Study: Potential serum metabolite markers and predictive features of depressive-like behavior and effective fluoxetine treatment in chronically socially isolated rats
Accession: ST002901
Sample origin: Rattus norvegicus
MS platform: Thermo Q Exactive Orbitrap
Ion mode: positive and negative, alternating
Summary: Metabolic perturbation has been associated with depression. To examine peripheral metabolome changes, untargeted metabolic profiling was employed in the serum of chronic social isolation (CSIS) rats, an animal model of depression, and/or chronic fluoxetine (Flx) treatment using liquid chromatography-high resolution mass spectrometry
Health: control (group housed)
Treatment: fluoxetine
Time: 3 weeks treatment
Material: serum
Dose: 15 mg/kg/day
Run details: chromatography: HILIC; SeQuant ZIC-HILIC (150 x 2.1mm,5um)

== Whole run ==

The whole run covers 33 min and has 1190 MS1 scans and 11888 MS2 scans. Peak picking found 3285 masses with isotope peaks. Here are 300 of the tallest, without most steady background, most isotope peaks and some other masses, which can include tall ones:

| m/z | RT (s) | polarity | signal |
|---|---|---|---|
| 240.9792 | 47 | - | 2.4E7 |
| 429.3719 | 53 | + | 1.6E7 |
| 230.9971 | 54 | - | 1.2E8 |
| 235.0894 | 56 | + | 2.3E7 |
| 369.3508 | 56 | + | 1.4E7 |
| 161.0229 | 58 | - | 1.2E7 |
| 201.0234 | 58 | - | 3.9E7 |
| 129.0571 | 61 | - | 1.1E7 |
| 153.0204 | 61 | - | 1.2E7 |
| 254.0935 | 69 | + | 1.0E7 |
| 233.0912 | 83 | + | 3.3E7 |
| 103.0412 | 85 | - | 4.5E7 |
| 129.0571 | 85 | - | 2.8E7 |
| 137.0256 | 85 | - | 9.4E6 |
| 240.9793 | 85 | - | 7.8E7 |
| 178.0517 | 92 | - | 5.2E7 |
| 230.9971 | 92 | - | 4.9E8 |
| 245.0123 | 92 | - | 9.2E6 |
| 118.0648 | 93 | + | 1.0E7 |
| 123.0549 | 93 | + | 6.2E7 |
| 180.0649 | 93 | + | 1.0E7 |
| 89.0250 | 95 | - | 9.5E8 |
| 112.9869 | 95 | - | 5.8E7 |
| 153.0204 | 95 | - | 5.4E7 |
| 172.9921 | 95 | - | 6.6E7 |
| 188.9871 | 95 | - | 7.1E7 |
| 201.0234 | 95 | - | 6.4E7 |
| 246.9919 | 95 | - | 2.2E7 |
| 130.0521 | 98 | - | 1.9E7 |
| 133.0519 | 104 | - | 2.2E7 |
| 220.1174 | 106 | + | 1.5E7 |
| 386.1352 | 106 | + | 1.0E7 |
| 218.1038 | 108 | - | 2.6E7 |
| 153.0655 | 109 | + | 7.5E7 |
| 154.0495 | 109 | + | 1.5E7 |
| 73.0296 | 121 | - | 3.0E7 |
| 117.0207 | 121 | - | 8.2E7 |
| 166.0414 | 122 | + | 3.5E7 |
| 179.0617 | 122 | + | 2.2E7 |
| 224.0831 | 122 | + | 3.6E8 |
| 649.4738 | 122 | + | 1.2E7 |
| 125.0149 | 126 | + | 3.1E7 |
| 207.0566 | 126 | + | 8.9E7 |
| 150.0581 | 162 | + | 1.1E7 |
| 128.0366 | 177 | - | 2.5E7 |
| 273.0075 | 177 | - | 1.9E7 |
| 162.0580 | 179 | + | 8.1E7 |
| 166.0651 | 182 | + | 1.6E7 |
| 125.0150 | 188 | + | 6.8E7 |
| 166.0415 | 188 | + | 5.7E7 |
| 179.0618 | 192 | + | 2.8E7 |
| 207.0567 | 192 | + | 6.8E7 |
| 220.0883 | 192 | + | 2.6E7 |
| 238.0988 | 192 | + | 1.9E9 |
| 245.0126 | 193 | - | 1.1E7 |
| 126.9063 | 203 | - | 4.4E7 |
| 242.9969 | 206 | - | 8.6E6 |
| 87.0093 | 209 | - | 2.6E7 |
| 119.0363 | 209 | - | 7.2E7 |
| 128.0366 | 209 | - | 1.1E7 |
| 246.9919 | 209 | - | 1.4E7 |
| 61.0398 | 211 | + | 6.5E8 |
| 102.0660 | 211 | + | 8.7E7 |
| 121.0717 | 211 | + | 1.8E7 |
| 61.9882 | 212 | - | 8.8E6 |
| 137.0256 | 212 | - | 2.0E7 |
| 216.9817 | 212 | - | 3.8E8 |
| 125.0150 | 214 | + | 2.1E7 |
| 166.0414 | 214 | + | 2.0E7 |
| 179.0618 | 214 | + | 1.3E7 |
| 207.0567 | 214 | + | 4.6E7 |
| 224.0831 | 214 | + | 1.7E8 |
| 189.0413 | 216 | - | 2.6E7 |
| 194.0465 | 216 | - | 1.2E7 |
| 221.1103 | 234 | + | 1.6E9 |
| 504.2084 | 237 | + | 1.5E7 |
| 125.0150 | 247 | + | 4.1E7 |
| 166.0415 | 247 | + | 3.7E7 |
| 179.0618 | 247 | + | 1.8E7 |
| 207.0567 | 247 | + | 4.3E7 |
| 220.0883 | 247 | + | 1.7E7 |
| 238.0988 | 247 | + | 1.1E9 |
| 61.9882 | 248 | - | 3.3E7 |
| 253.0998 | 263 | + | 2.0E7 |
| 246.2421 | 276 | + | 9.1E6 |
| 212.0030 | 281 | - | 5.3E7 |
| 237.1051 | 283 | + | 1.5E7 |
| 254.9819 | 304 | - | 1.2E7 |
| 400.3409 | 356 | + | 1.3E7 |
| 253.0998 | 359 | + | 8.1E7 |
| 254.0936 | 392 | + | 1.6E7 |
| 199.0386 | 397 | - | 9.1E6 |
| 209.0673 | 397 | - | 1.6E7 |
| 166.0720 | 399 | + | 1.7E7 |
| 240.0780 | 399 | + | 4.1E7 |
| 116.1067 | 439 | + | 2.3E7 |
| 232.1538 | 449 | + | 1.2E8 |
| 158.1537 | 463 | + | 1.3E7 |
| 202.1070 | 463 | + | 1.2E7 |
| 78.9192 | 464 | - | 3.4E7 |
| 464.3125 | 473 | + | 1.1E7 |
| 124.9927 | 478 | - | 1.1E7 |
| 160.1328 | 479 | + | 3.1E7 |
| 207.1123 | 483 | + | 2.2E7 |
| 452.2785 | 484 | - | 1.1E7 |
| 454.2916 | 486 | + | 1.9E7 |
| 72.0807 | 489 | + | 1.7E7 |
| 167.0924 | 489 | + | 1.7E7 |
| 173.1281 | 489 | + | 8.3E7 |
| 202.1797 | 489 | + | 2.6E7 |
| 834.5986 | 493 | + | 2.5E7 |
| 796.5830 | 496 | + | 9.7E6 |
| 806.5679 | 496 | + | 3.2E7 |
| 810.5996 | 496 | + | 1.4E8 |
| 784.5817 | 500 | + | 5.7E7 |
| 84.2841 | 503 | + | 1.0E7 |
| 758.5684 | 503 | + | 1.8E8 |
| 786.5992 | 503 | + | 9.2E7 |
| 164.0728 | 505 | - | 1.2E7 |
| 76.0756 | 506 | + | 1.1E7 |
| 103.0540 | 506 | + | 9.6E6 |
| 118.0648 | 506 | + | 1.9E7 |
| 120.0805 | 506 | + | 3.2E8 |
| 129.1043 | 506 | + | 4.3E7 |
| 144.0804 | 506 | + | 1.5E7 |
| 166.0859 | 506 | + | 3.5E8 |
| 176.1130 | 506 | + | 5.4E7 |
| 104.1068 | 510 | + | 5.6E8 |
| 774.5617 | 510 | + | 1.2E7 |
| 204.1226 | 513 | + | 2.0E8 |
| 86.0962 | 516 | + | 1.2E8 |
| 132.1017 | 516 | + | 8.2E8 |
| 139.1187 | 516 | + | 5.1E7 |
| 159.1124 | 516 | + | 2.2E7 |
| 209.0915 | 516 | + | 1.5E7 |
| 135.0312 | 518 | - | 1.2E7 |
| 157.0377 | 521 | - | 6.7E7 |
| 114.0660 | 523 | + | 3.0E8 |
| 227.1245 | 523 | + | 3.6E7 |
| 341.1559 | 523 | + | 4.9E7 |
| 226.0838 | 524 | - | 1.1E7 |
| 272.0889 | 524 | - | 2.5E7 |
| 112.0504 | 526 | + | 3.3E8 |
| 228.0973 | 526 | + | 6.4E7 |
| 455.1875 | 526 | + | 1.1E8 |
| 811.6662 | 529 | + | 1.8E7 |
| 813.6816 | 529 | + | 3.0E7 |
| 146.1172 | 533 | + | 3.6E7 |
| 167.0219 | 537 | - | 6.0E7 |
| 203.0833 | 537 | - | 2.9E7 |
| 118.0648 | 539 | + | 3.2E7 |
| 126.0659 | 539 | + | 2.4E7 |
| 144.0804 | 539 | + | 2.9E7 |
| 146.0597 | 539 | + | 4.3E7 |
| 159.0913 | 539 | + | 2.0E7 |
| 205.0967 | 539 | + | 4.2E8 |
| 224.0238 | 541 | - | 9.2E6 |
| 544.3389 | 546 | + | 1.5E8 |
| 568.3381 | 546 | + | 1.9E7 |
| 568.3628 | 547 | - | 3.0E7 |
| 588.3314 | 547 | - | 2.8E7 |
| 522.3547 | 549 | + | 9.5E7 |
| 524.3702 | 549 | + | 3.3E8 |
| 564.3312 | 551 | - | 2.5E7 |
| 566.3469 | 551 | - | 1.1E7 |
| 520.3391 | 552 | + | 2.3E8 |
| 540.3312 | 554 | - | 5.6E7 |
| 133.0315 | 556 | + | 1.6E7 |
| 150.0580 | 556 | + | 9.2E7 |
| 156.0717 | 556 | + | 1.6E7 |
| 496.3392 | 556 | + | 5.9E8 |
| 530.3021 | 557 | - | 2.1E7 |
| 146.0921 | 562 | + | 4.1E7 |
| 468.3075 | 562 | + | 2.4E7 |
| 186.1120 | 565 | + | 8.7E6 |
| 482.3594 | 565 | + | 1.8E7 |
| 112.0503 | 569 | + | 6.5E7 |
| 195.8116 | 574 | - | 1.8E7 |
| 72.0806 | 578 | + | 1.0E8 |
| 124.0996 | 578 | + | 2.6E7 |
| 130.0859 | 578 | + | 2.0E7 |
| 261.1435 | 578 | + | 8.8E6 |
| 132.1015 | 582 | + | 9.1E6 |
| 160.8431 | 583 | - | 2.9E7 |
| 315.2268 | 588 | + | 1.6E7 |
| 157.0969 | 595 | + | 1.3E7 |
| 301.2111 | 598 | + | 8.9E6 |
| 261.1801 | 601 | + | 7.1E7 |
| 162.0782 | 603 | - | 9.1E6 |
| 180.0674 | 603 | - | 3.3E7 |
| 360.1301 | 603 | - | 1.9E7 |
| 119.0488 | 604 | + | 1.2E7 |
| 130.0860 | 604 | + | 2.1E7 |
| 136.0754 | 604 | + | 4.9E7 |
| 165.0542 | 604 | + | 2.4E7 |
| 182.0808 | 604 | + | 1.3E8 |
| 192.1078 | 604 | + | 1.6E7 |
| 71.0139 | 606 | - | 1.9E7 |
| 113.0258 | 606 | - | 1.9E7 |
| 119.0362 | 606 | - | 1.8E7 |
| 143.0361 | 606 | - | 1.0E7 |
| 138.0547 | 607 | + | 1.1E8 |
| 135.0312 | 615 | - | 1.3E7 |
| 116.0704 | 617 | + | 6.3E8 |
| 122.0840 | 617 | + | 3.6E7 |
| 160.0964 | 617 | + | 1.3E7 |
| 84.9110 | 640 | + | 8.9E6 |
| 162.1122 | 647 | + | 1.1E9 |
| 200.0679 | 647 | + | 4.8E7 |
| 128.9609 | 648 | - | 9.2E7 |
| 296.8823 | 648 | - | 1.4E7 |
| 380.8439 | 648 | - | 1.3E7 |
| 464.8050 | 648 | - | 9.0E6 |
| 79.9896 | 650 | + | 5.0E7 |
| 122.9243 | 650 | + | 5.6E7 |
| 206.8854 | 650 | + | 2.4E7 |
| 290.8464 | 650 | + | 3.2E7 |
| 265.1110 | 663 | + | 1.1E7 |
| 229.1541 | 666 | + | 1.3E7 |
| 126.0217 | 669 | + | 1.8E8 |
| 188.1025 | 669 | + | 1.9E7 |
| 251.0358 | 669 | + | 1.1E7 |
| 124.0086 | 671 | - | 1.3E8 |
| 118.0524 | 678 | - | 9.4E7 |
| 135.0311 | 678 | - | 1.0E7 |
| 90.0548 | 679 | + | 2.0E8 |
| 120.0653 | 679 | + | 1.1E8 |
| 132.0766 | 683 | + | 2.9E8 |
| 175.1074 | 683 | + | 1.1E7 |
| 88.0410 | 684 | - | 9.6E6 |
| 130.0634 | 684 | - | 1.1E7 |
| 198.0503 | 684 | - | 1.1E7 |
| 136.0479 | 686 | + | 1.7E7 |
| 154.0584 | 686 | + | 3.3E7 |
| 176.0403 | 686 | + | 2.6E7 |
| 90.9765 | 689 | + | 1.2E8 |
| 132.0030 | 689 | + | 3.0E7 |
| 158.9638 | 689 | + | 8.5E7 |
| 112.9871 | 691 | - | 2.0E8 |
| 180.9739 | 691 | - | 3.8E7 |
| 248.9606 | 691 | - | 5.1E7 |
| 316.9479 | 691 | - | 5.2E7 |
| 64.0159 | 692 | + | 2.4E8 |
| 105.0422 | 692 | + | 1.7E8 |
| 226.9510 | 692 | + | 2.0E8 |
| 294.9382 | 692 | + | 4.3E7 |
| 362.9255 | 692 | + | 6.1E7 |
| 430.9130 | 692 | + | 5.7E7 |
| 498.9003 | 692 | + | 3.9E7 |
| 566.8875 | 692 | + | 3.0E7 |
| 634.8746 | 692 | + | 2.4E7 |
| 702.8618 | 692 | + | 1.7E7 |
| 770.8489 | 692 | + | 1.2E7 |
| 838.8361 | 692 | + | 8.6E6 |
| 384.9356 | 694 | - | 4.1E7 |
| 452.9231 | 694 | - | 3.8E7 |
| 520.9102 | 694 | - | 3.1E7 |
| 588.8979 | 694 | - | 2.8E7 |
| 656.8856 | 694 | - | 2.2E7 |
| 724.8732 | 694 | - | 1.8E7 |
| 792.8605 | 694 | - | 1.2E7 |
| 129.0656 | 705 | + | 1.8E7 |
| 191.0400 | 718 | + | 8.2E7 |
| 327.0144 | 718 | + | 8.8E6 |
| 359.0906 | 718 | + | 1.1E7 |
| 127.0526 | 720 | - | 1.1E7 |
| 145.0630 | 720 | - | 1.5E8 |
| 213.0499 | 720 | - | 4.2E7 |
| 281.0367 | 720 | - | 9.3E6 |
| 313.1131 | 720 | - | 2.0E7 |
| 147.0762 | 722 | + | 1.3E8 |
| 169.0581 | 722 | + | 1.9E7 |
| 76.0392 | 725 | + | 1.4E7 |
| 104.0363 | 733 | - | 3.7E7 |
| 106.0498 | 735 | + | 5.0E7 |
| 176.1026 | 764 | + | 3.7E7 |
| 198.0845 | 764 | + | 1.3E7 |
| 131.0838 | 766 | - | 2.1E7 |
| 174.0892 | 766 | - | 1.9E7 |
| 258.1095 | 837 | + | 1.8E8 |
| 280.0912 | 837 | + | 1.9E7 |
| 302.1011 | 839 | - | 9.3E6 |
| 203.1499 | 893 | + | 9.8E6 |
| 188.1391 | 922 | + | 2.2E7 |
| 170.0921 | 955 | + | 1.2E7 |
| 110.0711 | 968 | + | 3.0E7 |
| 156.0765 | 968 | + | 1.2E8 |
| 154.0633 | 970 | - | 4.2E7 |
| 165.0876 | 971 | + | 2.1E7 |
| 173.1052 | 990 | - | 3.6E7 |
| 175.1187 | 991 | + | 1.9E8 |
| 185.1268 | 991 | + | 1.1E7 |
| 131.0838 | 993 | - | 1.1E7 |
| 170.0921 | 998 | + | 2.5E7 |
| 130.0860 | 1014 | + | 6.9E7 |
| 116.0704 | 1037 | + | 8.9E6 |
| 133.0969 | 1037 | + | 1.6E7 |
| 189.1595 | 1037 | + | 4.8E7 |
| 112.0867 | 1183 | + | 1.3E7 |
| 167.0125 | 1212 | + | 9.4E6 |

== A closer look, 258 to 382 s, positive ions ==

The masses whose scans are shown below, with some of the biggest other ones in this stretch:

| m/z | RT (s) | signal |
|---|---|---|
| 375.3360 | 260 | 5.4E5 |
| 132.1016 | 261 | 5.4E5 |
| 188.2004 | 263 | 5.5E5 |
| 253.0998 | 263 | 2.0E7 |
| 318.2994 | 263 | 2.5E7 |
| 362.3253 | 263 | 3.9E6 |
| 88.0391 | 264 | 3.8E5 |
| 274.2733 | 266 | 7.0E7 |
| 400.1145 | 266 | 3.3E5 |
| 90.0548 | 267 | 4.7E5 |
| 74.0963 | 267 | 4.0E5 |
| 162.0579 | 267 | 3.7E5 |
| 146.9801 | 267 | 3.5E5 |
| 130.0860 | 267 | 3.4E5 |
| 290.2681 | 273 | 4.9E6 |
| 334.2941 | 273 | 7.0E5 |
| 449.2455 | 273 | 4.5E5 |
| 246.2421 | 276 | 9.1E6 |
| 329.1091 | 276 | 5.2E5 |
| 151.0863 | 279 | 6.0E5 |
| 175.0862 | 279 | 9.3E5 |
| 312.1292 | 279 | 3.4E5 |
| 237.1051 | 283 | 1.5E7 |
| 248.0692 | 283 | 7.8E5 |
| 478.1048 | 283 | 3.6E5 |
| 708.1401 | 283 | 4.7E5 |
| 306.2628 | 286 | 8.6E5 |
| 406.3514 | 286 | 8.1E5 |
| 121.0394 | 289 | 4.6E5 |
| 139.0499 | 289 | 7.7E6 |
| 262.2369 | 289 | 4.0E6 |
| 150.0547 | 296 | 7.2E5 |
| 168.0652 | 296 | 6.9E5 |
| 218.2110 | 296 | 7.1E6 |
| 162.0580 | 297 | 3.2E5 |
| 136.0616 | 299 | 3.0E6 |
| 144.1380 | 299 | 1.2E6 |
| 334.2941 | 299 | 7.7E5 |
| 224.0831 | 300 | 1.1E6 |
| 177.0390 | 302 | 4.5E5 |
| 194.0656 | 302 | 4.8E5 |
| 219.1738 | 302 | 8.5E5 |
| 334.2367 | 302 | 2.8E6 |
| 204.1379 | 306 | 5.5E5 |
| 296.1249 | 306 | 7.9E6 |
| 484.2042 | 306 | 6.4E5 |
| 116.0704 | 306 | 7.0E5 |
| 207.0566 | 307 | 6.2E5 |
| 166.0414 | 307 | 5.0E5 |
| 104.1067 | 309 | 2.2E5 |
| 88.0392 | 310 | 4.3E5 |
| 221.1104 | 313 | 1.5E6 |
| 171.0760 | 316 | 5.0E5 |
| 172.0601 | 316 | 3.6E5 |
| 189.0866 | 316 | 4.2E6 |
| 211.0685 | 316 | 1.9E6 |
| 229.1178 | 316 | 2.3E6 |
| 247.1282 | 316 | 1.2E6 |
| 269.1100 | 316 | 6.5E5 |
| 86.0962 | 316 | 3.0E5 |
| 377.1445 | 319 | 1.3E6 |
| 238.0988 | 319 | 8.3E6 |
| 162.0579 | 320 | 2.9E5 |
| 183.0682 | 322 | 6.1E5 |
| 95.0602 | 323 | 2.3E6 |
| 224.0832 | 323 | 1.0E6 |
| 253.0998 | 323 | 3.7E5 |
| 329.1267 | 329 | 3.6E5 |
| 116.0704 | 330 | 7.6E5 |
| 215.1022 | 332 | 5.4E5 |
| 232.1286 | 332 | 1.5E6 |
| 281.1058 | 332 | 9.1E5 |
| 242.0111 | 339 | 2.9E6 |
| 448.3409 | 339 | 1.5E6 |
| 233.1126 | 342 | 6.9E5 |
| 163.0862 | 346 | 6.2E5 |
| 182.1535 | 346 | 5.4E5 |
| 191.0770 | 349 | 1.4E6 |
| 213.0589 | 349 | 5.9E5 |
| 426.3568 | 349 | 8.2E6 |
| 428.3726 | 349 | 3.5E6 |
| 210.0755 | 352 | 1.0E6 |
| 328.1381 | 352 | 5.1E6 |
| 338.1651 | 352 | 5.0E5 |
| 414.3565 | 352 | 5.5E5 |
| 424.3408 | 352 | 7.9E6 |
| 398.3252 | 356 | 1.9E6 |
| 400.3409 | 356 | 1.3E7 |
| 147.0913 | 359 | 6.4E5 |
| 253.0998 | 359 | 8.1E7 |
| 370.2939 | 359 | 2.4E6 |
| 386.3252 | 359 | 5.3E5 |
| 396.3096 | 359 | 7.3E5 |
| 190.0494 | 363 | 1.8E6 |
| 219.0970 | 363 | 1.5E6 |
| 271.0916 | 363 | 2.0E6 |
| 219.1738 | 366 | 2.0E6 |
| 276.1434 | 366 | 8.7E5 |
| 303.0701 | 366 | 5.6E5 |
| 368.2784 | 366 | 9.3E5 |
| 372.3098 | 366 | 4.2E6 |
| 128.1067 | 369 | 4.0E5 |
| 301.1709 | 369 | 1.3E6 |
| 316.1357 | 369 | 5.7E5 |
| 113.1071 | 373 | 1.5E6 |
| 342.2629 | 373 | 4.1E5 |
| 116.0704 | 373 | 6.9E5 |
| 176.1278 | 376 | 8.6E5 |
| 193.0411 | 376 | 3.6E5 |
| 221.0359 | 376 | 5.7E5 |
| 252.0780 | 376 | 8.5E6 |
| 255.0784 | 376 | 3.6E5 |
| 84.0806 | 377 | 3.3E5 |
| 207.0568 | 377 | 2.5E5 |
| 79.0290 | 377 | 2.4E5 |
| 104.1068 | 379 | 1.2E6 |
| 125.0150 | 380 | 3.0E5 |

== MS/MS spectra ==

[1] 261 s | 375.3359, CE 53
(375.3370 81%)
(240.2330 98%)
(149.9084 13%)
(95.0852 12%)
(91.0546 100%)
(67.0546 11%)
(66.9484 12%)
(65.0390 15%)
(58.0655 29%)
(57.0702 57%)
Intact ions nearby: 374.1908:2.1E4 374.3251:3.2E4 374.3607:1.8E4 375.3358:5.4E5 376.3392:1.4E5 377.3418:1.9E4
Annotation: C24H43N2O+; most likely C24H43N2O as [M]+. No structure assigned. Class: Benzene and substituted derivatives.
Possible structures for C24H43N2O [M]+ (probability):
  benzyl-[3-(dodecanoylamino)propyl]-dimethylazanium, CCCCCCCCCCCC(=O)NCCC[N+](C)(C)Cc1ccccc1 (0.47)
  benzyl-dimethyl-[2-(tridecanoylamino)ethyl]azanium, CCCCCCCCCCCCC(=O)NCC[N+](C)(C)Cc1ccccc1 (0.14)
  benzyl-[2-(dodecanoylamino)propyl]-dimethylazanium, CCCCCCCCCCCC(=O)NC(C)C[N+](C)(C)Cc1ccccc1 (0.10)
  other (0.29)
Annotated peaks:
  m/z 375.3370 C24H43N2O+ (precursor)
  m/z 240.2330 C15H30NO+
  m/z 95.0852 C7H11+
  m/z 91.0546 C7H7+
  m/z 67.0546 C5H7+
  m/z 65.0390 C5H5+
  m/z 58.0655 C3H8N+
  m/z 57.0702 C4H9+

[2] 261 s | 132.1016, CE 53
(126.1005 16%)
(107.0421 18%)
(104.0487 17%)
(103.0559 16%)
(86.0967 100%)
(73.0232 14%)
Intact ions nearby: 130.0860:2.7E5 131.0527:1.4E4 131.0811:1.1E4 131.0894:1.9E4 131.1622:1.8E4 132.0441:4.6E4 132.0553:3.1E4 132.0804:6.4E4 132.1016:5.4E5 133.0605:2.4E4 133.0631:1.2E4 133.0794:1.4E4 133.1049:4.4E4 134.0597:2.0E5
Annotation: C6H14NO2+; most likely C6H13NO2 as [M+H]+. No structure assigned. Class: Carboxylic acids and derivatives.
Possible structures for C6H13NO2 [M+H]+ (probability):
  Isoleucine, CCC(C)C(N)C(=O)O (0.26)
  Leucine, CC(C)CC(N)C(=O)O (0.06)
  other (0.68)
Annotated peaks:
  m/z 86.0967 C5H12N+

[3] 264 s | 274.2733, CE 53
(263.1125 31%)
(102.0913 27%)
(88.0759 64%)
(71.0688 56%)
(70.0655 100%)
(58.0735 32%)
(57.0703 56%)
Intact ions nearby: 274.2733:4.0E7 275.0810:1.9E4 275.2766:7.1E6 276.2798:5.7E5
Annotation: Ion formula C16H36NO2+; adduct and structure open.
Annotated peaks:
  m/z 57.0703 C4H9+

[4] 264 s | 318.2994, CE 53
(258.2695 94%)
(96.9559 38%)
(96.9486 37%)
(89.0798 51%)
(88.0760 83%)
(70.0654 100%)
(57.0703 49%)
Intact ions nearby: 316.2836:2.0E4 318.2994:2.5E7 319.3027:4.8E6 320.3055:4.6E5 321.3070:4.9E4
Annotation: Ion formula C18H40NO3+; adduct and structure open.
Annotated peaks:
  m/z 57.0703 C4H9+

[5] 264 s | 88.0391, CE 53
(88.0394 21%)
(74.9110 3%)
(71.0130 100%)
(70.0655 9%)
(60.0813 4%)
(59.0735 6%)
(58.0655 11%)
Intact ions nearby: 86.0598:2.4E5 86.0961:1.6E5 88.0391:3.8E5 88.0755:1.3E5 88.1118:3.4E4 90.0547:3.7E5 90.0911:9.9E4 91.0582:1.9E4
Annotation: Ion formula C3H6NO2+; adduct and structure open. A better scan would help confirm this.
Annotated peaks:
  m/z 88.0394 C3H6NO2+ (precursor)
  m/z 71.0130 C3H3O2+

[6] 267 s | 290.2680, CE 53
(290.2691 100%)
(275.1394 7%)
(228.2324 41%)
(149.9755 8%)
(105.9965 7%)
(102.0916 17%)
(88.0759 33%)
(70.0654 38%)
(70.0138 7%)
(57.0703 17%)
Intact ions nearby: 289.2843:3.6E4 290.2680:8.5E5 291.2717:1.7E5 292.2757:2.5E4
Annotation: [M+H]+ of C16H35NO3; a weak lead is 2-[decyl-[2-(2-hydroxyethoxy)ethyl]amino]ethanol, CCCCCCCCCCN(CCO)CCOCCO or something close to it. Class: Organonitrogen compounds.
Annotated peaks:
  m/z 290.2691 C16H36NO3+ (precursor)
  m/z 228.2324 C14H30NO+
  m/z 102.0916 C5H12NO+
  m/z 88.0759 C4H10NO+
  m/z 70.0654 C4H8N+
  m/z 57.0703 C4H9+

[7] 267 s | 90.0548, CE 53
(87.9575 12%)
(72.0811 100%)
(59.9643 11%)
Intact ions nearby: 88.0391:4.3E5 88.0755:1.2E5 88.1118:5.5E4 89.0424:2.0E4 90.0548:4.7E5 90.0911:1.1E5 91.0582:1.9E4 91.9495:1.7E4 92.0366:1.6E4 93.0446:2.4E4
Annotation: Ion formula C3H8NO2+; adduct and structure open. Much of the strong signal is not assigned to this ion.

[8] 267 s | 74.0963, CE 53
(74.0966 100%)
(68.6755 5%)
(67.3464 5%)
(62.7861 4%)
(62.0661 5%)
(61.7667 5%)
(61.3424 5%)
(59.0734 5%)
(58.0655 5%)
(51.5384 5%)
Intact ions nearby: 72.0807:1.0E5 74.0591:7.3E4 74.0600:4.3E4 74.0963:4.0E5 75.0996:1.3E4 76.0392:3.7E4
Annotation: Ion formula C4H12N+; adduct and structure open.

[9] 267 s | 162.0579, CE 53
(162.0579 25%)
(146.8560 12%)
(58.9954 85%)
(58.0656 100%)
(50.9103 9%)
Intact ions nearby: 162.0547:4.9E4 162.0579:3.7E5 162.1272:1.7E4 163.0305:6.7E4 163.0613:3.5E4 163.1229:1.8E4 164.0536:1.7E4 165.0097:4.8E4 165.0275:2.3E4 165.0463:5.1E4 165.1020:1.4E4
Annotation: Ion formula C6H12NO2S+; adduct and structure open. Class: Carboxylic acids and derivatives.
Possible structures for C6H11NO2S [M+H]+ (probability):
  CC1(C)NC(C(=O)O)CS1 (0.42)
  2-(prop-1-en-2-ylamino)-3-sulfanylpropanoic acid, C=C(C)NC(CS)C(=O)O (0.08)
  allyl cysteine, C=CCNC(CS)C(=O)O (0.06)
  other (0.44)
Annotated peaks:
  m/z 162.0579 C6H12NO2S+ (precursor)
  m/z 58.9954 C2H3S+
  m/z 58.0656 C3H8N+

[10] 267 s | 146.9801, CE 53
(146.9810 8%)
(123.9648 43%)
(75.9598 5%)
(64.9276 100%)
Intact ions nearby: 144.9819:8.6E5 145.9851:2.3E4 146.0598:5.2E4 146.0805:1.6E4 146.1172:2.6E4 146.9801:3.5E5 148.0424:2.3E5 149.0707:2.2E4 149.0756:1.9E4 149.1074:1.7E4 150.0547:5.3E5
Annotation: Likely inorganic or metal-containing ion. A better scan would help confirm this.

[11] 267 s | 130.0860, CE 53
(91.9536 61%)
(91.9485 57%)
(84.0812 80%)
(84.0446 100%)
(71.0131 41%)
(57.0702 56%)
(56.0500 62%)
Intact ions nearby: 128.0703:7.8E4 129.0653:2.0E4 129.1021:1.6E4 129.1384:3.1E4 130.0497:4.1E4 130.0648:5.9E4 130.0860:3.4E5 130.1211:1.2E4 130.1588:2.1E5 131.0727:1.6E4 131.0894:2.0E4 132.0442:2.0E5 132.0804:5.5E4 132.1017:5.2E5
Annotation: Ion formula C6H12NO2+; adduct and structure open.
Annotated peaks:
  m/z 84.0812 C5H10N+
  m/z 84.0446 C4H6NO+
  m/z 71.0131 C3H3O2+
  m/z 57.0702 C4H9+
  m/z 56.0500 C3H6N+

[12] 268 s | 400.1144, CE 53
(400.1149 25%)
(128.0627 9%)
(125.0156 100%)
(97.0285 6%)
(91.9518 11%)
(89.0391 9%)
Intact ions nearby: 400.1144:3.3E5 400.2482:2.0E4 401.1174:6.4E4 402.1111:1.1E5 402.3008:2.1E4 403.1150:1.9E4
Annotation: Candidate ion formulas, none certain: C18H23ClNO7+, score 0.67; C17H23NO8P+, score 0.17. Under C18H23ClNO7+: fragment formulas: 125.0156 C7H6Cl+, 97.0285 C5H5O2+, 89.0391 C7H5+.

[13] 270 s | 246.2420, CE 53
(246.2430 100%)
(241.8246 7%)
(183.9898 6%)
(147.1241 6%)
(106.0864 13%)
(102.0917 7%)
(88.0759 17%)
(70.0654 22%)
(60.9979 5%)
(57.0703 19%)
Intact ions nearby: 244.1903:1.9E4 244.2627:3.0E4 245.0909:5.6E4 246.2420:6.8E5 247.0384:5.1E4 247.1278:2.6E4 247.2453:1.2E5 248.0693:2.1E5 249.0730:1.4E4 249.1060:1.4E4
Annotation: Ion formula C14H32NO2+; adduct and structure open.
Annotated peaks:
  m/z 246.2430 C14H32NO2+ (precursor)
  m/z 57.0703 C4H9+

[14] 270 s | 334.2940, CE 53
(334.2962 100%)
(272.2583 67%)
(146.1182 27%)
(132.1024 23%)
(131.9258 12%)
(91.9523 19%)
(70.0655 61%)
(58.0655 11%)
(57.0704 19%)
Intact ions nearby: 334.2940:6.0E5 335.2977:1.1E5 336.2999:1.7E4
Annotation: Ion formula probably C18H40NO4+.
Annotated peaks:
  m/z 334.2962 C18H40NO4+ (precursor)
  m/z 272.2583 C16H34NO2+
  m/z 146.1182 C7H16NO2+
  m/z 132.1024 C6H14NO2+
  m/z 70.0655 C4H8N+
  m/z 58.0655 C3H8N+
  m/z 57.0704 C4H9+

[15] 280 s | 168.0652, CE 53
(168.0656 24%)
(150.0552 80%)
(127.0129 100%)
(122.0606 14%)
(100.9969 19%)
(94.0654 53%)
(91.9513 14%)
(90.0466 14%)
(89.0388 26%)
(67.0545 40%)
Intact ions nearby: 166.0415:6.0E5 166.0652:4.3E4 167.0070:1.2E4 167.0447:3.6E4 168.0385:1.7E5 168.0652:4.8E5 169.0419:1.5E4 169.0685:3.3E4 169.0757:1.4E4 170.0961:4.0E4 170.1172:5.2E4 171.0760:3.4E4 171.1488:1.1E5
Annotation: Likely Pyridoxal, Cc1ncc(CO)c(C=O)c1O (C8H9NO3, [M+H]+).
Possible structures for C8H9NO3 [M+H]+ (probability):
  Pyridoxal, Cc1ncc(CO)c(C=O)c1O (0.75)
  other (0.25)
Annotated peaks:
  m/z 168.0656 C8H10NO3+ (precursor)
  m/z 150.0552 C8H8NO2+
  m/z 122.0606 C7H8NO+
  m/z 94.0654 C6H8N+
  m/z 90.0466 C7H6+•
  m/z 89.0388 C7H5+
  m/z 67.0545 C5H7+

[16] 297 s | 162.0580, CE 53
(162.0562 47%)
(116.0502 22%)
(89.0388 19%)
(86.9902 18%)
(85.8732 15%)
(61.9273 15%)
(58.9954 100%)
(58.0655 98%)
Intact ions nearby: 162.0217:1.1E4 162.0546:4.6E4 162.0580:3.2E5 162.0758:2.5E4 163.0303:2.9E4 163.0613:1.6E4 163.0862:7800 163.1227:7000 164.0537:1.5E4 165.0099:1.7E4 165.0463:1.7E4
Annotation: C6H12NO2S+; most likely C6H11NO2S as [M+H]+. No structure assigned. Class: Carboxylic acids and derivatives.
Possible structures for C6H11NO2S [M+H]+ (probability):
  2-ethyl-1,3-thiazolidine-4-carboxylic acid, CCC1NC(C(=O)O)CS1 (0.10)
  CC1(C)NC(C(=O)O)CS1 (0.09)
  6-methylthiomorpholine-3-carboxylic acid, CC1CNC(C(=O)O)CS1 (0.03)
  other (0.78)
Annotated peaks:
  m/z 86.9902 C3H3OS+
  m/z 58.9954 C2H3S+
  m/z 58.0655 C3H8N+

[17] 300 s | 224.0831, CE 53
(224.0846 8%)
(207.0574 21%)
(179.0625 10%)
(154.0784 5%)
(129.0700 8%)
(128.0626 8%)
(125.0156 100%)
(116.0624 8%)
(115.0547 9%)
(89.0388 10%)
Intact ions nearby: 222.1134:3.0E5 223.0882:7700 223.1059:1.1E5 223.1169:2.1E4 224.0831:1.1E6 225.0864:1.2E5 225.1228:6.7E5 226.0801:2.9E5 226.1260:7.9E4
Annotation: Ion formula C12H15ClNO+; adduct and structure open. Class: Benzene and substituted derivatives.
Annotated peaks:
  m/z 224.0846 C12H15ClNO+ (precursor)
  m/z 207.0574 C12H12ClO+
  m/z 179.0625 C11H12Cl+
  m/z 129.0700 C10H9+
  m/z 125.0156 C7H6Cl+
  m/z 115.0547 C9H7+
  m/z 89.0388 C7H5+

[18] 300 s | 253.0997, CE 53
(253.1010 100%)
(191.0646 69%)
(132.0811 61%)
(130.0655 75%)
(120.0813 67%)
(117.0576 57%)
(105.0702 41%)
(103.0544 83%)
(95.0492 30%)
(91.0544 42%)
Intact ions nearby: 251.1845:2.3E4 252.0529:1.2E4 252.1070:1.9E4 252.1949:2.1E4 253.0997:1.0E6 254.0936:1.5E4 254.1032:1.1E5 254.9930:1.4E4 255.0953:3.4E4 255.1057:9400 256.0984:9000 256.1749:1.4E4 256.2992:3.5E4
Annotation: C12H17N2O2S+; most likely C12H16N2O2S as [M+H]+. No structure assigned.
Annotated peaks:
  m/z 253.1010 C12H17N2O2S+ (precursor)
  m/z 191.0646 C10H11N2S+
  m/z 132.0811 C9H10N+
  m/z 130.0655 C9H8N+
  m/z 120.0813 C8H10N+
  m/z 117.0576 C8H7N+•
  m/z 105.0702 C8H9+
  m/z 103.0544 C8H7+
  m/z 95.0492 C6H7O+
  m/z 91.0544 C7H7+

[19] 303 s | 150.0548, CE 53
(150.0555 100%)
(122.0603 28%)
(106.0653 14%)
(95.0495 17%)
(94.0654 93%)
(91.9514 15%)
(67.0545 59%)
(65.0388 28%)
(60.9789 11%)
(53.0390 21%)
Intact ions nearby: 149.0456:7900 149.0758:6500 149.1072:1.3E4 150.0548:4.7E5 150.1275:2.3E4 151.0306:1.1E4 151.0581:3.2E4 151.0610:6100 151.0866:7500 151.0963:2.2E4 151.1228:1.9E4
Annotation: This mass peaks at the same time as that of scan 15, and the two masses fit one molecule, C8H9NO3, as [M+H]+ there and [M+H-H2O]+ here. That would make the ion C8H8NO2+.
Annotated peaks:
  m/z 150.0555 C8H8NO2+ (precursor)
  m/z 122.0603 C7H8NO+
  m/z 106.0653 C7H8N+
  m/z 95.0495 C6H7O+
  m/z 94.0654 C6H8N+
  m/z 67.0545 C5H7+
  m/z 65.0388 C5H5+
  m/z 53.0390 C4H5+

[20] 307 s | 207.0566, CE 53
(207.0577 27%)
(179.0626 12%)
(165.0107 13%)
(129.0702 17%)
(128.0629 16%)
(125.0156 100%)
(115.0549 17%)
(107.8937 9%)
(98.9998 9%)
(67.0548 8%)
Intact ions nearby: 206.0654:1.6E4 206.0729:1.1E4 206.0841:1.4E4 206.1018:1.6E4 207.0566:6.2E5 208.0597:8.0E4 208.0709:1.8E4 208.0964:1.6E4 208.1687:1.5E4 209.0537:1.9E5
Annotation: Ion formula C12H12ClO+; adduct and structure open.
Possible structures for C12H13ClO2 [M+H-H2O]+ (probability):
  2-(2-chlorophenyl)-2-hydroxycyclohexan-1-one, O=C1CCCCC1(O)c1ccccc1Cl (0.15)
  other (0.85)
Annotated peaks:
  m/z 207.0577 C12H12ClO+ (precursor)
  m/z 179.0626 C11H12Cl+
  m/z 165.0107 C9H6ClO+
  m/z 129.0702 C10H9+
  m/z 128.0629 C10H8+•
  m/z 125.0156 C7H6Cl+
  m/z 115.0549 C9H7+
  m/z 98.9998 C5H4Cl+
  m/z 67.0548 C5H7+

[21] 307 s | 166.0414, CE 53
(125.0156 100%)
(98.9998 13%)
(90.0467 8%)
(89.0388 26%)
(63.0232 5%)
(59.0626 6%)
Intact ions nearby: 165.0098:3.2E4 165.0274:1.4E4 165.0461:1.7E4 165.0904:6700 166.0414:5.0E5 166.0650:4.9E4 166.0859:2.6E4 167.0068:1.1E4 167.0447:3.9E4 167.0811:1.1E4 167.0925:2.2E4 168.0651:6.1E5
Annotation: Ion formula C9H9ClN+; adduct and structure open.
Annotated peaks:
  m/z 125.0156 C7H6Cl+
  m/z 98.9998 C5H4Cl+
  m/z 89.0388 C7H5+
  m/z 63.0232 C5H3+

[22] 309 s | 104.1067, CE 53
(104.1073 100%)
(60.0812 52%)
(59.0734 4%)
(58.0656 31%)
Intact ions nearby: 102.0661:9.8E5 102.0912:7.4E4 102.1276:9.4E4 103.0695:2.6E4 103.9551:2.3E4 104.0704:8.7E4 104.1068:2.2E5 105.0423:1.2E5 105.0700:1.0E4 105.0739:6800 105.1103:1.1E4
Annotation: Choline, C[N+](C)(C)CCO; C5H14NO, [M]+. No standard was run.
Possible structures for C5H14NO [M]+ (probability):
  Choline, C[N+](C)(C)CCO (0.92)
  other (0.08)
Annotated peaks:
  m/z 104.1073 C5H14NO+ (precursor)
  m/z 60.0812 C3H10N+ protonated trimethylamine
  m/z 58.0656 C3H8N+ dimethyliminium

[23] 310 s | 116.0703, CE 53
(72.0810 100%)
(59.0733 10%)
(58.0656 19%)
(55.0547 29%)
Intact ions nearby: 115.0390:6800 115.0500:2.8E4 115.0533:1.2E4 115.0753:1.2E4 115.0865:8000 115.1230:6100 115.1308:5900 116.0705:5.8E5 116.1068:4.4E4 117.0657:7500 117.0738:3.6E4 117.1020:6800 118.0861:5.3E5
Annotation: Ion formula C5H10NO2+; adduct and structure open.
Annotated peaks:
  m/z 72.0810 C4H10N+
  m/z 58.0656 C3H8N+
  m/z 55.0547 C4H7+

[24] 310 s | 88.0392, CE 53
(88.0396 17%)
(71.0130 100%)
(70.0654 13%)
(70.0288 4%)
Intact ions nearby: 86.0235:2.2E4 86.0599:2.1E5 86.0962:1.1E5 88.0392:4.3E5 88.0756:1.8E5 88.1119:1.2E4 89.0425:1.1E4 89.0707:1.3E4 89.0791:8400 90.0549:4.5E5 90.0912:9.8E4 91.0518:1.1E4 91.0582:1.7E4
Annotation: Ion formula C3H6NO2+; adduct and structure open.
Annotated peaks:
  m/z 88.0396 C3H6NO2+ (precursor)
  m/z 71.0130 C3H3O2+

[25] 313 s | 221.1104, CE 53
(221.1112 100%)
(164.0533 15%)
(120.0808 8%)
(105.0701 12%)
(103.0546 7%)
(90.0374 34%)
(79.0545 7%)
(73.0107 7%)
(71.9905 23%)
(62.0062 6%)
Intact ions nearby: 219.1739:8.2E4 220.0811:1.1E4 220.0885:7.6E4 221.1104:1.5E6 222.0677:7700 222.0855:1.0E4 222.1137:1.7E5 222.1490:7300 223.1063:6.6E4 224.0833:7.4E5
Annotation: Neutral formula C12H16N2S ([M+H]+); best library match Xylazine, SMILES Cc1cccc(C)c1NC1=NCCCS1. Belongs to Benzenoids / Benzene and substituted derivatives.
Annotated peaks:
  m/z 221.1112 C12H17N2S+ (precursor)
  m/z 164.0533 C9H10NS+
  m/z 120.0808 C8H10N+
  m/z 105.0701 C8H9+
  m/z 103.0546 C8H7+
  m/z 90.0374 C3H8NS+
  m/z 73.0107 C3H5S+
  m/z 71.9905 C2H2NS+
  m/z 62.0062 CH4NS+

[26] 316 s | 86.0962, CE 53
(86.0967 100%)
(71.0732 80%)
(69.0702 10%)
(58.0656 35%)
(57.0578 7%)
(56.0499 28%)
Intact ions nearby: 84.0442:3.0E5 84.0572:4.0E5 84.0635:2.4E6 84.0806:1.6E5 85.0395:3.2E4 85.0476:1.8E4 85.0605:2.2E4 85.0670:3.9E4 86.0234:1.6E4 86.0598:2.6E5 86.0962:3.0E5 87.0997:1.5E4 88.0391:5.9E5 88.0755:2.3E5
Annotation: Ion formula C5H12N+; adduct and structure open.
Annotated peaks:
  m/z 86.0967 C5H12N+ (precursor)
  m/z 69.0702 C5H9+
  m/z 58.0656 C3H8N+
  m/z 56.0499 C3H6N+

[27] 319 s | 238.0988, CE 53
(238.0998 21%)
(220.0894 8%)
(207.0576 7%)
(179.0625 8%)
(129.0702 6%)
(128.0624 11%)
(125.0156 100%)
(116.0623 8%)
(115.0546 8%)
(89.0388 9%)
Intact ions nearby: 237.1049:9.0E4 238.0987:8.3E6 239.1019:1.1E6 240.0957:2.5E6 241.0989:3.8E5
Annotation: [M+H]+ of Ketamine (C13H16ClNO); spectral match. C1CCCC(NC)(c2ccccc2Cl)C1=O.
Annotated peaks:
  m/z 238.0998 C13H17ClNO+ (precursor)
  m/z 129.0702 C10H9+
  m/z 128.0624 C10H8+•
  m/z 125.0156 C7H6Cl+ chlorobenzyl
  m/z 115.0546 C9H7+
  m/z 89.0388 C7H5+

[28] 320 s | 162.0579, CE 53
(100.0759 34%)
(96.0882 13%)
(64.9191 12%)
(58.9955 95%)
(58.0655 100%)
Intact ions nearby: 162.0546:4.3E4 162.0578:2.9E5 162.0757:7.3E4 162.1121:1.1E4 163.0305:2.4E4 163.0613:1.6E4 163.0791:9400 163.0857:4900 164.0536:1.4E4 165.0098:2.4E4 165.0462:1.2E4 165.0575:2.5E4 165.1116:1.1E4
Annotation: Ion formula C6H12NO2S+; adduct and structure open.
Possible structures for C6H11NO2S [M+H]+ (probability):
  CC1(C)NC(C(=O)O)CS1 (0.35)
  allyl cysteine, C=CCNC(CS)C(=O)O (0.08)
  2-{[(1E)-prop-1-en-1-yl]amino}-3-sulfanylpropanoic acid, CC=CNC(CS)C(=O)O (0.05)
  2-(prop-1-en-2-ylamino)-3-sulfanylpropanoic acid, C=C(C)NC(CS)C(=O)O (0.04)
  other (0.48)
Annotated peaks:
  m/z 100.0759 C5H10NO+
  m/z 58.9955 C2H3S+
  m/z 58.0655 C3H8N+

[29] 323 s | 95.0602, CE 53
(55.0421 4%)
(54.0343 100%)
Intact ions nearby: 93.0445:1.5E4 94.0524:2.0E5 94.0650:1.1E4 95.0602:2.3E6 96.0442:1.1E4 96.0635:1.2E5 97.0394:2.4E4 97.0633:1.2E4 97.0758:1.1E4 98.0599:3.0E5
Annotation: Ion formula C5H7N2+; adduct and structure open.
Annotated peaks:
  m/z 54.0343 C3H4N+

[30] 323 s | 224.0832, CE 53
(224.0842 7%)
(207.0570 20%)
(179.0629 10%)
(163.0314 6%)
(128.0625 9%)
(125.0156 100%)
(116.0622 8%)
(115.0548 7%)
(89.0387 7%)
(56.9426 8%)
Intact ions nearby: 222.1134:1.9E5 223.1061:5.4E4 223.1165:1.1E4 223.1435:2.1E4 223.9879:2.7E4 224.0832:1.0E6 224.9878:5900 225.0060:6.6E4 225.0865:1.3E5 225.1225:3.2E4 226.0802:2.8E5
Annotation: Ion formula C12H15ClNO+; adduct and structure open. Class: Benzene and substituted derivatives.
Annotated peaks:
  m/z 224.0842 C12H15ClNO+ (precursor)
  m/z 207.0570 C12H12ClO+
  m/z 179.0629 C11H12Cl+
  m/z 163.0314 C10H8Cl+
  m/z 125.0156 C7H6Cl+
  m/z 115.0548 C9H7+
  m/z 89.0387 C7H5+

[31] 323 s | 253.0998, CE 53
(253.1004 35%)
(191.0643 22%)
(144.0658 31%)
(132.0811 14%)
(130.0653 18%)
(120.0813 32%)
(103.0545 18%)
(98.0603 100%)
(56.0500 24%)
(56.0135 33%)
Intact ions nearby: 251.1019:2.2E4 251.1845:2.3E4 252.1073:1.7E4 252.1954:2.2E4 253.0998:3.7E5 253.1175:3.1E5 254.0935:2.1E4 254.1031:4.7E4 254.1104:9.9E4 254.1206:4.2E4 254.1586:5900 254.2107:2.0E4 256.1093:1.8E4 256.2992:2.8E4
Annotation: Ion formula probably C12H17N2O2S+.
Annotated peaks:
  m/z 253.1004 C12H17N2O2S+ (precursor)
  m/z 191.0643 C10H11N2S+
  m/z 132.0811 C9H10N+
  m/z 130.0653 C9H8N+
  m/z 120.0813 C8H10N+
  m/z 103.0545 C8H7+
  m/z 98.0603 C5H8NO+
  m/z 56.0500 C3H6N+
  m/z 56.0135 C2H2NO+

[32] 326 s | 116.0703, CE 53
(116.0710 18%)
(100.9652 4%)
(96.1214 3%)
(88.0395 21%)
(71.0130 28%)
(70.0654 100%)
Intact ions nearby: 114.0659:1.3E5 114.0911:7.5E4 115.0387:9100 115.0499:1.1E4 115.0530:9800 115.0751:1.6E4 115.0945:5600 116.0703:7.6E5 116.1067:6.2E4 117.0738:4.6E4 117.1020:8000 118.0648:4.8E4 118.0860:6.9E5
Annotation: C5H10NO2+; most likely C5H9NO2 as [M+H]+. No structure assigned. Class: Carboxylic acids and derivatives.
Possible structures for C5H9NO2 [M+H]+ (probability):
  Proline, O=C(O)C1CCCN1 (0.41)
  other (0.59)
Annotated peaks:
  m/z 116.0710 C5H10NO2+ (precursor)
  m/z 88.0395 C3H6NO2+
  m/z 71.0130 C3H3O2+
  m/z 70.0654 C4H8N+

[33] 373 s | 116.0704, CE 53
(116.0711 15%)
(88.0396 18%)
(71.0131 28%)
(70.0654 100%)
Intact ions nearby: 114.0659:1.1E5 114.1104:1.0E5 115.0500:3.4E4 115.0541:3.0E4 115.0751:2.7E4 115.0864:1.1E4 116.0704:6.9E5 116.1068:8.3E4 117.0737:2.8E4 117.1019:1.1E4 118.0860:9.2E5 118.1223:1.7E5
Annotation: C5H10NO2+; most likely C5H9NO2 as [M+H]+. No structure assigned. Class: Carboxylic acids and derivatives.
Possible structures for C5H9NO2 [M+H]+ (probability):
  Proline, O=C(O)C1CCCN1 (0.41)
  other (0.59)
Annotated peaks:
  m/z 116.0711 C5H10NO2+ (precursor)
  m/z 88.0396 C3H6NO2+
  m/z 71.0131 C3H3O2+
  m/z 70.0654 C4H8N+

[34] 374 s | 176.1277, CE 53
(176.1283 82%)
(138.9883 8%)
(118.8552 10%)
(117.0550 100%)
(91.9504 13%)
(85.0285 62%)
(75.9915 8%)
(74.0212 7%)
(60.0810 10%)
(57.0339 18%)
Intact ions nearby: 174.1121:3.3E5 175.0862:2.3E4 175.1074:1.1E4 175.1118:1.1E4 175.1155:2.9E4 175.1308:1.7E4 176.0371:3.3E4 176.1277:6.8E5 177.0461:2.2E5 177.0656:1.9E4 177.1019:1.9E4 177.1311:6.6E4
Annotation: C8H18NO3+; most likely C8H18NO3 as [M]+. No structure assigned.
Possible structures for C8H18NO3 [M]+ (probability):
  [(2R)-2-hydroxy-4-methoxy-4-oxobutyl]-trimethylazanium, COC(=O)CC(O)C[N+](C)(C)C (0.49)
  other (0.51)
Annotated peaks:
  m/z 176.1283 C8H18NO3+ (precursor)
  m/z 117.0550 C5H9O3+
  m/z 85.0285 C4H5O2+
  m/z 60.0810 C3H10N+
  m/z 57.0339 C3H5O+

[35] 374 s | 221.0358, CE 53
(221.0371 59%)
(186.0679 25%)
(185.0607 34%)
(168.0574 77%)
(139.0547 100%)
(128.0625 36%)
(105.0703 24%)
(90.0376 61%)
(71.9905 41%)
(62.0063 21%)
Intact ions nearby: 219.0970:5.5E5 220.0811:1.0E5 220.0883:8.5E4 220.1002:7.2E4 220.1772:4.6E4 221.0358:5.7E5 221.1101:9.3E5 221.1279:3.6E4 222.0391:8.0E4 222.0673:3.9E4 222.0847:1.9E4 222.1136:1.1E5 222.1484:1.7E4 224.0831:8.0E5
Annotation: Losses from the precursor: HCl to 185.0607. The spectrum may be mixed.

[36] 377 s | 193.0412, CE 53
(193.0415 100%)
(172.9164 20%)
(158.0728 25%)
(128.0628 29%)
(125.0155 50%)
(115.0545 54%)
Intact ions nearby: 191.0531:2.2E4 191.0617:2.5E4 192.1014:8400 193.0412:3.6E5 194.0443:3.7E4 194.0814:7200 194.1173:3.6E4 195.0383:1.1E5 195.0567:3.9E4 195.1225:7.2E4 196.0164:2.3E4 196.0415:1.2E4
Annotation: C11H10ClO+; most likely C11H9ClO as [M+H]+. No structure assigned.
Possible structures for C11H9ClO [M+H]+ (probability):
  1-chloro-8,9-dihydrobenzo[7]annulen-5-one, O=C1C=CCCc2c(Cl)cccc21 (0.09)
  4-(2-chlorophenyl)cyclopent-2-en-1-one, O=C1C=CC(c2ccccc2Cl)C1 (0.05)
  2-(3-chlorophenyl)cyclopent-2-en-1-one, O=C1CCC=C1c1cccc(Cl)c1 (0.04)
  other (0.82)
Annotated peaks:
  m/z 193.0415 C11H10ClO+ (precursor)
  m/z 158.0728 C11H10O+•
  m/z 128.0628 C10H8+•
  m/z 125.0155 C7H6Cl+
  m/z 115.0545 C9H7+

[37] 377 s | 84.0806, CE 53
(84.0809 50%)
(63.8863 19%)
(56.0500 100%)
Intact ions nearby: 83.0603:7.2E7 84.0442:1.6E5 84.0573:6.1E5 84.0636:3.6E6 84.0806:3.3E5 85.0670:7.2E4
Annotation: Ion formula C5H10N+; adduct and structure open. A better scan would help confirm this. The spectrum may be mixed.
Possible structures for C5H11NO [M+H-H2O]+ (probability):
  N-Butylformamide, CCCCNC=O (0.16)
  Diethylformamide, CCN(C=O)CC (0.03)
  other (0.81)
Annotated peaks:
  m/z 84.0809 C5H10N+ (precursor)
  m/z 56.0500 C3H6N+

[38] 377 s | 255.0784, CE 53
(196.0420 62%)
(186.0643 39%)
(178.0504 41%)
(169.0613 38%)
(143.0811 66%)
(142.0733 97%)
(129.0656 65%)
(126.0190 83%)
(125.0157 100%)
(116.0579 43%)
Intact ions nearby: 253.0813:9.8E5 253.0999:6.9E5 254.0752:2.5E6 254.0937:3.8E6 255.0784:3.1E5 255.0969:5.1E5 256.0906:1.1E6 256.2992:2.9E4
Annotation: Unknown. The spectrum may be mixed.

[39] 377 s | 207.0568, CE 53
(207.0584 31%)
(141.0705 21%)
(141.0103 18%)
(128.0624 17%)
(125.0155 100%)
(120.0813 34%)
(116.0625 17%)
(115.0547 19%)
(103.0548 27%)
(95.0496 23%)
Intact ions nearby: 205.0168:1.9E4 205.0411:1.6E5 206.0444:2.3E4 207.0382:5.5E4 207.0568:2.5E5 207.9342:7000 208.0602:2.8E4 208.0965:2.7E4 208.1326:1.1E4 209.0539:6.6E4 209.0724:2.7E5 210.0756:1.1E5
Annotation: Not annotated.

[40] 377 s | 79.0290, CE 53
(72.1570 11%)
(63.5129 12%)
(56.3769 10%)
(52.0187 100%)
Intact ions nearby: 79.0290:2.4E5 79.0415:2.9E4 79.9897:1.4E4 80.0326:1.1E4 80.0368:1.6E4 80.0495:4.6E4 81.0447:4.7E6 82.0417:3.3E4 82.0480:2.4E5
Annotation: C4H3N2+; most likely C4H2N2 as [M+H]+. No structure assigned. A better scan would help confirm this.
Annotated peaks:
  m/z 52.0187 C3H2N+

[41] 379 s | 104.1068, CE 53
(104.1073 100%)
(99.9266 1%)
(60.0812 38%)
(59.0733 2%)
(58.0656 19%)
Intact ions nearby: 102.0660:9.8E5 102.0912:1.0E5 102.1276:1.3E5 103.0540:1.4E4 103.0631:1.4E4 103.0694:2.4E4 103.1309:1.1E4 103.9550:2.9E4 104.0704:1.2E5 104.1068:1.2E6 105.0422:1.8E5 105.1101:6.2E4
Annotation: [M]+ of C5H14NO; a weak lead is Choline, C[N+](C)(C)CCO or something close to it. Class: Organonitrogen compounds.
Possible structures for C5H14NO [M]+ (probability):
  Choline, C[N+](C)(C)CCO (0.47)
  other (0.53)
Annotated peaks:
  m/z 104.1073 C5H14NO+ (precursor)
  m/z 60.0812 C3H10N+
  m/z 58.0656 C3H8N+

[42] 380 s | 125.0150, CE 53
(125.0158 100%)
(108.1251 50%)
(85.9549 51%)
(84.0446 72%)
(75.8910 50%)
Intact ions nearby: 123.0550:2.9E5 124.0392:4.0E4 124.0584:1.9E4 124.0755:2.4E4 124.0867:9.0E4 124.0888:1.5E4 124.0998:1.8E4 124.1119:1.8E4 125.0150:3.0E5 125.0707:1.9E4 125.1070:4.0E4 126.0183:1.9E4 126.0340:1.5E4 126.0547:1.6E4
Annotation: Ion formula probably C7H6Cl+. A better scan would help confirm this.

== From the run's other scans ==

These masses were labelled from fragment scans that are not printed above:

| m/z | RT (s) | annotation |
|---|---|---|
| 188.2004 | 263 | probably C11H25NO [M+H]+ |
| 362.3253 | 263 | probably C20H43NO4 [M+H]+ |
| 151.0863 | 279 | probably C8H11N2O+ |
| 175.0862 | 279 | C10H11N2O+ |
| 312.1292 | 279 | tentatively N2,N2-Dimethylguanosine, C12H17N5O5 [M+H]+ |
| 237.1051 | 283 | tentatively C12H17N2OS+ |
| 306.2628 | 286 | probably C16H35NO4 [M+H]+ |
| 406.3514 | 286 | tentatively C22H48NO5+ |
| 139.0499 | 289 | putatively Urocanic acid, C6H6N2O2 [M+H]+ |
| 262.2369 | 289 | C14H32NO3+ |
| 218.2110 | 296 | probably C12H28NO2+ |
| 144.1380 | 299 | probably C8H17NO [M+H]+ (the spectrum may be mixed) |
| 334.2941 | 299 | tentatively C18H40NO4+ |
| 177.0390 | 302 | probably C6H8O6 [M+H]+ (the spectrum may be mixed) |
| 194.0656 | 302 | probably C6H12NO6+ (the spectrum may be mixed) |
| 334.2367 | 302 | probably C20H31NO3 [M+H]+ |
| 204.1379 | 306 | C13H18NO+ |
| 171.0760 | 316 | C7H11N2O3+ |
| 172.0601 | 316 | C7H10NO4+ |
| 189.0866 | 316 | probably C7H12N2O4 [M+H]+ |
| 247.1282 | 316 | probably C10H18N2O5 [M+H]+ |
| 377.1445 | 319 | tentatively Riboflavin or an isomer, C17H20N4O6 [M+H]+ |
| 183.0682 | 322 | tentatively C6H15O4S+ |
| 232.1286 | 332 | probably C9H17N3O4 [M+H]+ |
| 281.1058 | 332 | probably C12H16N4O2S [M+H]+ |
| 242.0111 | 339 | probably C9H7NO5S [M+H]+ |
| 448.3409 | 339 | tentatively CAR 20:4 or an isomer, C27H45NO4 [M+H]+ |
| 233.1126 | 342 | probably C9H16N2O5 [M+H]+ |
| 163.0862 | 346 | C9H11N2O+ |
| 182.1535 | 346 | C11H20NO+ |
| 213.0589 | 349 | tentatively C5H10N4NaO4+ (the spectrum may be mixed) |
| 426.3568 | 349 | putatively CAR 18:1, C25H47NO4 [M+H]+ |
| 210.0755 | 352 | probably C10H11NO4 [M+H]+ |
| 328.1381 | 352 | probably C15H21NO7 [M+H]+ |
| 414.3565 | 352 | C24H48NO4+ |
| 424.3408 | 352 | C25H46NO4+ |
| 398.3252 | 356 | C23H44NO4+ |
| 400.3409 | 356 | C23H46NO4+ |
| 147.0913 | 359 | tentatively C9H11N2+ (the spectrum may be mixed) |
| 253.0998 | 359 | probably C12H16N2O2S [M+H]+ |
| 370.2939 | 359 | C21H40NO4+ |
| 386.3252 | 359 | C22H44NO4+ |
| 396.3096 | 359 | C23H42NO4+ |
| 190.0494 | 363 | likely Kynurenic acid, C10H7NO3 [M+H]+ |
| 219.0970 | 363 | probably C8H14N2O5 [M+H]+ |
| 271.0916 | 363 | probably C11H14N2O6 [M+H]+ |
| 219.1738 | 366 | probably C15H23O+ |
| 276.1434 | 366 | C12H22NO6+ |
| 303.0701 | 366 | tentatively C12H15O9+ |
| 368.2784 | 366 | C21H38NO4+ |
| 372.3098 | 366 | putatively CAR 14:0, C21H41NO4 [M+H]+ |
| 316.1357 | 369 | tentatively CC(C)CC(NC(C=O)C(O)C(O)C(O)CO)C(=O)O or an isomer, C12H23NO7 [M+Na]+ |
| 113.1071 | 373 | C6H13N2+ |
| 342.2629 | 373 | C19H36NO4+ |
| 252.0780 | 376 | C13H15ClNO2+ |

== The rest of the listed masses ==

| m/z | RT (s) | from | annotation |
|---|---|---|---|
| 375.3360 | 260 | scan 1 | probably C24H43N2O [M]+ |
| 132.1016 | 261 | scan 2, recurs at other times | probably C6H13NO2 [M+H]+ (perhaps background, or a peak's tail) |
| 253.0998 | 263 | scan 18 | probably C12H16N2O2S [M+H]+ |
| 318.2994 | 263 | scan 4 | C18H40NO3+ |
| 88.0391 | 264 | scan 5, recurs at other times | probably C3H6NO2+ (perhaps background, or a peak's tail) |
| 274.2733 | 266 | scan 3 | C16H36NO2+ |
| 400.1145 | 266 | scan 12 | unassigned |
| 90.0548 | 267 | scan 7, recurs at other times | probably C3H8NO2+ (the spectrum may be mixed) (perhaps background, or a peak's tail) |
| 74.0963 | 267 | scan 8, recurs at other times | probably C4H12N+ (perhaps background, or a peak's tail) |
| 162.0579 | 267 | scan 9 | C6H12NO2S+ |
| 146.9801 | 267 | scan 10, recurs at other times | probably an inorganic or metal-containing ion (perhaps background, or a peak's tail) |
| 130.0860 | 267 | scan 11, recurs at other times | C6H12NO2+ (perhaps background, or a peak's tail) |
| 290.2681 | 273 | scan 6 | tentatively 2-[decyl-[2-(2-hydroxyethoxy)ethyl]amino]ethanol or an isomer, C16H35NO3 [M+H]+, usually a lab contaminant |
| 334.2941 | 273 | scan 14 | tentatively C18H40NO4+ |
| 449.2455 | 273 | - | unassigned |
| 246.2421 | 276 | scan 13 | C14H32NO2+ |
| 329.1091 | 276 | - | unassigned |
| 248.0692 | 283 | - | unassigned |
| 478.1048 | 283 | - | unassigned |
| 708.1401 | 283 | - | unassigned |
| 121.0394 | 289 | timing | probably [M+H-H2O]+ of the molecule that gives 139.0499 (putatively Urocanic acid) |
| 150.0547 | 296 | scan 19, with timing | probably [M+H-H2O]+ of the molecule that gives 168.0652 (likely Pyridoxal) |
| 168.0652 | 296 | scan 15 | likely Pyridoxal, C8H9NO3 [M+H]+ |
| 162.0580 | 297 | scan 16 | probably C6H11NO2S [M+H]+ |
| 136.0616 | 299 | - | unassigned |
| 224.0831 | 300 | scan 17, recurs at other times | C12H15ClNO+ (perhaps background, or a peak's tail) |
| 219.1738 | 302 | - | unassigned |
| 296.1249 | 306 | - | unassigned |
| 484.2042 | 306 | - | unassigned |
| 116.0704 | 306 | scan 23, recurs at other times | C5H10NO2+ (perhaps background, or a peak's tail) |
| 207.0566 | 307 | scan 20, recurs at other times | C12H12ClO+ (perhaps background, or a peak's tail) |
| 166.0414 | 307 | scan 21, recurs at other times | C9H9ClN+ (perhaps background, or a peak's tail) |
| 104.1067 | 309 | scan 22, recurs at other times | Choline, C5H14NO [M]+ (perhaps background, or a peak's tail) |
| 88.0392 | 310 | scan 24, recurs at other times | C3H6NO2+ (perhaps background, or a peak's tail) |
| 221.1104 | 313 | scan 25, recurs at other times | putatively Xylazine, C12H16N2S [M+H]+ (perhaps background, or a peak's tail) |
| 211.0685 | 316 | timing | probably [M+Na]+ of the molecule that gives 189.0866 (C7H12N2O4) |
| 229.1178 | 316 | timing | probably [M+H-H2O]+ of the molecule that gives 247.1282 (C10H18N2O5) |
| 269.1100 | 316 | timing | probably [M+Na]+ of the molecule that gives 247.1282 (C10H18N2O5) |
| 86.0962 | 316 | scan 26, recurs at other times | C5H12N+ (perhaps background, or a peak's tail) |
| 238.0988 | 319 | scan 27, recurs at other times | putatively Ketamine, C13H16ClNO [M+H]+ (perhaps background, or a peak's tail) |
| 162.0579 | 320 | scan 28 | C6H12NO2S+ |
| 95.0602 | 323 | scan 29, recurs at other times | C5H7N2+ (perhaps background, or a peak's tail) |
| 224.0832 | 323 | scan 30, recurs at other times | C12H15ClNO+ (perhaps background, or a peak's tail) |
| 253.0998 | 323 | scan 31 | tentatively C12H17N2O2S+ |
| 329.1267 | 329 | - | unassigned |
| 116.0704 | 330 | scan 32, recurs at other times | probably C5H9NO2 [M+H]+ (perhaps background, or a peak's tail) |
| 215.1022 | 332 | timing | probably [M+H-NH3]+ of the molecule that gives 232.1286 (C9H17N3O4) |
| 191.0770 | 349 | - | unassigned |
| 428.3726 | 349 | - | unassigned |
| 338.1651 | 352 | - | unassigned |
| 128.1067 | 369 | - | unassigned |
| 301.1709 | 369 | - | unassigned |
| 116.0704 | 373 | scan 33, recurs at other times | probably C5H9NO2 [M+H]+ (perhaps background, or a peak's tail) |
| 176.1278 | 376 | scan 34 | probably C8H18NO3 [M]+ |
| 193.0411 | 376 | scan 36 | probably C11H9ClO [M+H]+ |
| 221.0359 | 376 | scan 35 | unassigned |
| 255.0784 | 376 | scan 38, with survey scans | probably an isotope peak of 252.0780 |
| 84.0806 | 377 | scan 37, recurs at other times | probably C5H10N+ (the spectrum may be mixed) (perhaps background, or a peak's tail) |
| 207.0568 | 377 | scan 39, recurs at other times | unassigned (perhaps background, or a peak's tail) |
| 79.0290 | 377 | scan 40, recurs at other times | probably C4H2N2 [M+H]+ (perhaps background, or a peak's tail) |
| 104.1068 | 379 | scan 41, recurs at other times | tentatively Choline or an isomer, C5H14NO [M]+ (perhaps background, or a peak's tail) |
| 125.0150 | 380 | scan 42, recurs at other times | tentatively C7H6Cl+ (perhaps background, or a peak's tail) |

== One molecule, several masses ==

- At 289 s, 2 masses probably come from one molecule, putatively Urocanic acid (C6H6N2O2): 139.0499 [M+H]+ and 121.0394 [M+H-H2O]+.
- At 296 s, 2 masses probably come from one molecule, likely Pyridoxal (C8H9NO3): 168.0652 [M+H]+ and 150.0547 [M+H-H2O]+.
- At 316 s, 2 masses probably come from one molecule, C7H12N2O4: 189.0866 [M+H]+ and 211.0685 [M+Na]+.
- At 316 s, 3 masses probably come from one molecule, C10H18N2O5: 247.1282 [M+H]+, 269.1100 [M+Na]+ and 229.1178 [M+H-H2O]+.
- At 332 s, 2 masses probably come from one molecule, C9H17N3O4: 232.1286 [M+H]+ and 215.1022 [M+H-NH3]+.